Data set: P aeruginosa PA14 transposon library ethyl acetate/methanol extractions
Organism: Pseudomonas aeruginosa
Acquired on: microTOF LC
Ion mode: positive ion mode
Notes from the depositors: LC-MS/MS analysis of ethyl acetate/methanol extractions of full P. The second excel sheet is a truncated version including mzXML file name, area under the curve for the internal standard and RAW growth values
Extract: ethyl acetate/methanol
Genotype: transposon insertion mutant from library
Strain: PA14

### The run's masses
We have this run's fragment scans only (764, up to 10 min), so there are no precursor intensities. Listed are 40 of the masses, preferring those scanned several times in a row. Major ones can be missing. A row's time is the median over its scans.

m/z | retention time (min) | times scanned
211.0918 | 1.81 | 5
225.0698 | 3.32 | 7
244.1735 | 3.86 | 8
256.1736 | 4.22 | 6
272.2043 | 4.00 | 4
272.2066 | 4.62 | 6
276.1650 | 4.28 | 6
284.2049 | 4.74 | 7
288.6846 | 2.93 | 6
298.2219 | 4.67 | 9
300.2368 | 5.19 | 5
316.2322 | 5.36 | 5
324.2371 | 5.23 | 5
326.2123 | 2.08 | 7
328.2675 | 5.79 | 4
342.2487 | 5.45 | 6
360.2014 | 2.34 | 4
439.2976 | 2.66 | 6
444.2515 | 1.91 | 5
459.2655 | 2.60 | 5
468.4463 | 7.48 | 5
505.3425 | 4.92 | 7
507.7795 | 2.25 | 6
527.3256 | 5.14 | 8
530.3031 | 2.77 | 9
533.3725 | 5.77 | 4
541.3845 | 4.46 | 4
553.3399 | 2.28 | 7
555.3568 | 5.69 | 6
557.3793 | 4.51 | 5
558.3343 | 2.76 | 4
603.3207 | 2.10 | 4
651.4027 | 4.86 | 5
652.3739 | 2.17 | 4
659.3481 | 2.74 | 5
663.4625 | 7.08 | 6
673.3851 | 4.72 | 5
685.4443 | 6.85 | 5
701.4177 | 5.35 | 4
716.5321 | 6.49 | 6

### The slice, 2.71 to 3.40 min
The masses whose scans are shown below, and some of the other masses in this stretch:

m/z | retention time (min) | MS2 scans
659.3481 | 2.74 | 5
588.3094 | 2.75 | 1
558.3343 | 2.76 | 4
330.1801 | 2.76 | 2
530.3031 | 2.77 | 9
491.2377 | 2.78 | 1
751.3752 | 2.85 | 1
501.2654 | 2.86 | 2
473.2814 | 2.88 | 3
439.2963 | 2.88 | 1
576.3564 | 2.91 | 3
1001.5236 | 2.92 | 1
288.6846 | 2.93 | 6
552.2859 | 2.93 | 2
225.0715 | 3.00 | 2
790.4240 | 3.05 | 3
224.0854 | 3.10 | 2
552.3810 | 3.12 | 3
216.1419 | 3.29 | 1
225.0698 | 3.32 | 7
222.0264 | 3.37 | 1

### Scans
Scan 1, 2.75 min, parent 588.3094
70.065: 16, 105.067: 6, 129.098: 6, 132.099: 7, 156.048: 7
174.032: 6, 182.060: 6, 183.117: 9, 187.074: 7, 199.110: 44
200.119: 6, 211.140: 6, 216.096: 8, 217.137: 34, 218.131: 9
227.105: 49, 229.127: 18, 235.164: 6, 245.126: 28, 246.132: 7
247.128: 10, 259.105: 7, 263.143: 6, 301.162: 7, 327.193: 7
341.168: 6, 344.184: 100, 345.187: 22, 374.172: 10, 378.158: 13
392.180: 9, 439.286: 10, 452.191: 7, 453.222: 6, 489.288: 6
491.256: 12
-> C29H42N5O8+; most likely C29H41N5O8 as [M+H]+. No structure assigned. A better scan would help confirm this.
Peak assignments: 491.256 = C24H35N4O7+ (C5H7NO lost); 453.222 = C22H33N2O8+; 374.172 = C19H24N3O5+; 263.143 = C19H19O+; 247.128 = C10H19N2O5+; 235.164 = C10H23N2O4+; 227.105 = C15H15O2+; 211.140 = C6H19N4O4+; 200.119 = C12H14N3+; 183.117 = C14H15+; 182.060 = C12H8NO+; 105.067 = C3H9N2O2+; 70.065 = C4H8N+

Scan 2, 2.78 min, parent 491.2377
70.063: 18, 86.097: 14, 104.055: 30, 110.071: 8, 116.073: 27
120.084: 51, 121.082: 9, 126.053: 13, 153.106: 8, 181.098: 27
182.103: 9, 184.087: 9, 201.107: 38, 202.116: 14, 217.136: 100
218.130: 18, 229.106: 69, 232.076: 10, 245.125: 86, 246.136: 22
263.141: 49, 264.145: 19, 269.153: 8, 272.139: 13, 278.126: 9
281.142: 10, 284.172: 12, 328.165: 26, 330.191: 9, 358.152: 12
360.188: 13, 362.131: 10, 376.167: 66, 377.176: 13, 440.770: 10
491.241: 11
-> Best ion formula, uncertain: C24H35N4O5S+. A better scan would help confirm this.
Peak assignments: 362.131 = C21H20N3OS+; 330.191 = C20H28NOS+; 328.165 = C18H22N3O3+; 272.139 = C15H18N3O2+; 246.136 = C11H20NO5+; 245.125 = C9H17N4O4+; 217.136 = C10H21N2OS+; 201.107 = C9H17N2OS+; 184.087 = C11H10N3+; 181.098 = C9H13N2O2+; 120.084 = C5H14NS+; 110.071 = C5H8N3+; 86.097 = C5H12N+

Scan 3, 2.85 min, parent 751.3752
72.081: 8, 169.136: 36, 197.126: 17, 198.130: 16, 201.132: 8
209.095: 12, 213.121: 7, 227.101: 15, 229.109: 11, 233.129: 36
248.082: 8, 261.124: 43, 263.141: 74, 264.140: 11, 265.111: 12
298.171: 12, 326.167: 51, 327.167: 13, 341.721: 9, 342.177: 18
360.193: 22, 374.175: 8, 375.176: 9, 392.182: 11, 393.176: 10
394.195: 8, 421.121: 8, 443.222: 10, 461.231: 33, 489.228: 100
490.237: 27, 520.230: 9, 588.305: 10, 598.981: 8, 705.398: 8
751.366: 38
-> [M+H]+ of C38H50N6O10; a weak lead is CC(C)C(NC(=O)C1CCCN1C(=O)C(N)Cc1ccc(O)cc1)C(=O)NC(CCC(=O)O)C(=O)N1CCCC1C(=O)NC(Cc1ccccc1)C(=O)O or something close to it. A better scan would help confirm this.
Peak assignments: 751.366 = C38H51N6O10+ (precursor); 298.171 = C9H24N5O6+; 265.111 = C15H13N4O+; 264.140 = C18H18NO+; 261.124 = C14H17N2O3+; 233.129 = C13H17N2O2+; 209.095 = C15H13O+; 198.130 = C14H16N+; 72.081 = C4H10N+

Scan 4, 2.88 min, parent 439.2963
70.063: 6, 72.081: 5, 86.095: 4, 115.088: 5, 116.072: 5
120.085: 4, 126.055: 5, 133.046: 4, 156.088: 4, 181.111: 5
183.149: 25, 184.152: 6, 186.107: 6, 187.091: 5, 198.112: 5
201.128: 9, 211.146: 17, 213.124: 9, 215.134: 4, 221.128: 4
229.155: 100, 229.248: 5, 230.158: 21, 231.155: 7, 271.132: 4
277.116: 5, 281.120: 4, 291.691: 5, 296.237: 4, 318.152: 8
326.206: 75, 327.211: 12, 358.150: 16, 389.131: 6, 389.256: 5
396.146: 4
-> C22H39N4O5+; most likely C22H38N4O5 as [M+H]+. No structure assigned. A better scan would help confirm this.
Peak assignments: 389.256 = C21H33N4O3+; 326.206 = C16H28N3O4+; 296.237 = C21H30N+; 229.155 = C11H21N2O3+; 221.128 = C12H17N2O2+; 213.124 = C10H17N2O3+; 201.128 = C14H17O+; 198.112 = C10H16NO3+; 183.149 = C10H19N2O+; 126.055 = C6H8NO2+; 116.072 = C5H10NO2+; 115.088 = C5H11N2O+; 72.081 = C4H10N+; 70.063 = C4H8N+

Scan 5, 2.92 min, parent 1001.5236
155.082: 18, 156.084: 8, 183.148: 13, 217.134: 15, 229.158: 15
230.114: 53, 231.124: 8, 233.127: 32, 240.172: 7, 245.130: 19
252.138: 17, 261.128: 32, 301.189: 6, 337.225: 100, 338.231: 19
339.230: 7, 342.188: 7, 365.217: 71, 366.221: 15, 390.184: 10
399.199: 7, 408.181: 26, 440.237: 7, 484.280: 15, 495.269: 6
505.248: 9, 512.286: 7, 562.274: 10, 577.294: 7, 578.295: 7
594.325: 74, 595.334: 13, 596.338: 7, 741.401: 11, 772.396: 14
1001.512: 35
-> C50H69N10O12+; most likely C50H68N10O12 as [M+H]+. No structure assigned. A better scan would help confirm this.
Peak assignments: 1001.512 = C50H69N10O12+ (precursor); 252.138 = C17H18NO+; 229.158 = C16H21O+; 217.134 = C13H17N2O+; 155.082 = C7H11N2O2+
Candidates for C50H68N10O12 [M+H]+, with the chance of each: CCC(C)C(NC(=O)C1CCCN1C(=O)CNC(=O)C1CCCN1C(=O)C(Cc1ccccc1)NC(=O)C1CCCN1C(=O)C(N)Cc1ccc(O)cc1)C(=O)N1CCCC1C(=O)NC(CC(N)=O)C(=O)O 0.39; something else 0.61

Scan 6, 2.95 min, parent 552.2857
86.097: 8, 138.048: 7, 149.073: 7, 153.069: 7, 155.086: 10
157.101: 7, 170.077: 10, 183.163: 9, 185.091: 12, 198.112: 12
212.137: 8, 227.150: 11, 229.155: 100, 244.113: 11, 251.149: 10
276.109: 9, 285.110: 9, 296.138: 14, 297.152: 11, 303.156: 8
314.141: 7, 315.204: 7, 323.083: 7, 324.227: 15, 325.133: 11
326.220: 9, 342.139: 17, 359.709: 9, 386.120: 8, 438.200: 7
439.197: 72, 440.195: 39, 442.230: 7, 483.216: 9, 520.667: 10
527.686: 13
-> Best ion formula, uncertain: C27H39N5NaO6+. Another ion of the same compound would help confirm this.
Peak assignments: 483.216 = C23H32N4NaO6+ (C4H7N lost); 325.133 = C17H17N4O3+; 157.101 = C12H13+; 155.086 = C12H11+; 86.097 = C5H12N+

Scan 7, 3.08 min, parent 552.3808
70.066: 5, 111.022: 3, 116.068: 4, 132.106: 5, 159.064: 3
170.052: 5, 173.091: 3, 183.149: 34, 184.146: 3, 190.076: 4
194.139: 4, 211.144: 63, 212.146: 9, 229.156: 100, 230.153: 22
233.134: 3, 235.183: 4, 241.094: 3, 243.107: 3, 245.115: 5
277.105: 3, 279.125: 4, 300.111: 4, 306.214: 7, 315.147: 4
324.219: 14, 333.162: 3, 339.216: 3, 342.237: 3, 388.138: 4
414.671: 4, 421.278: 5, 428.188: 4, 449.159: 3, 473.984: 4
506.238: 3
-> C28H50N5O6+; most likely C28H49N5O6 as [M+H]+. No structure assigned.
Peak assignments: 421.278 = C22H37N4O4+; 324.219 = C18H30NO4+; 306.214 = C12H28N5O4+; 235.183 = C14H23N2O+; 230.153 = C15H20NO+; 211.144 = C11H19N2O2+; 183.149 = C10H19N2O+; 70.066 = C4H8N+
Candidates for C28H49N5O6 [M+H]+, with the chance of each: CC(C)CC(N)C(=O)N1CCCC1C(=O)NC(CC(C)C)C(=O)N1CCCC1C(=O)NC(CC(C)C)C(=O)O 0.15; CCC(C)C(N)C(=O)N1CCCC1C(=O)NC(C(=O)N1CCCC1C(=O)NC(C(=O)O)C(C)CC)C(C)CC (in silico) 0.03; something else 0.82

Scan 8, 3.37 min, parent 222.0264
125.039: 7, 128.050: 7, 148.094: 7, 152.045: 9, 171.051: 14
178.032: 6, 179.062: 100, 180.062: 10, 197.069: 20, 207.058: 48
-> Probably not a sample metabolite as such: calcium adduct ion, CaC9H12NOS+.

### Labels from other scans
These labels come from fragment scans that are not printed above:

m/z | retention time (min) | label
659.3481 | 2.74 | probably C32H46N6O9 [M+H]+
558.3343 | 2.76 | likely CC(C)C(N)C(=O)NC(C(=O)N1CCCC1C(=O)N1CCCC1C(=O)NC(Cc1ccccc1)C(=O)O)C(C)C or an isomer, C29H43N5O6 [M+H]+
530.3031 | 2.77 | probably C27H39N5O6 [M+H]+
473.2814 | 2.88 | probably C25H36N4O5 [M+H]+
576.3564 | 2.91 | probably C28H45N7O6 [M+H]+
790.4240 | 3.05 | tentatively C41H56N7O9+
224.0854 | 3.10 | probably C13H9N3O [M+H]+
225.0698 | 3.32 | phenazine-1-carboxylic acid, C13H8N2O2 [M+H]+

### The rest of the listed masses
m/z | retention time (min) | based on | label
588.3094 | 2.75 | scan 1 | probably C29H41N5O8 [M+H]+
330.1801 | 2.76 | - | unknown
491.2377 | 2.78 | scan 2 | tentatively C24H35N4O5S+
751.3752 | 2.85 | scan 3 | tentatively CC(C)C(NC(=O)C1CCCN1C(=O)C(N)Cc1ccc(O)cc1)C(=O)NC(CCC(=O)O)C(=O)N1CCCC1C(=O)NC(Cc1ccccc1)C(=O)O or an isomer, C38H50N6O10 [M+H]+
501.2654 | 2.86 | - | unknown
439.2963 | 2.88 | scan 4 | probably C22H38N4O5 [M+H]+
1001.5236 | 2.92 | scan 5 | probably C50H68N10O12 [M+H]+
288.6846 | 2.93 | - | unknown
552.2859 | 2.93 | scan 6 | tentatively C27H39N5NaO6+
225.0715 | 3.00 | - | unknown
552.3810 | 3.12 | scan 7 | probably C28H49N5O6 [M+H]+
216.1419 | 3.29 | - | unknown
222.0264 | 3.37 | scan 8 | probably a calcium adduct ion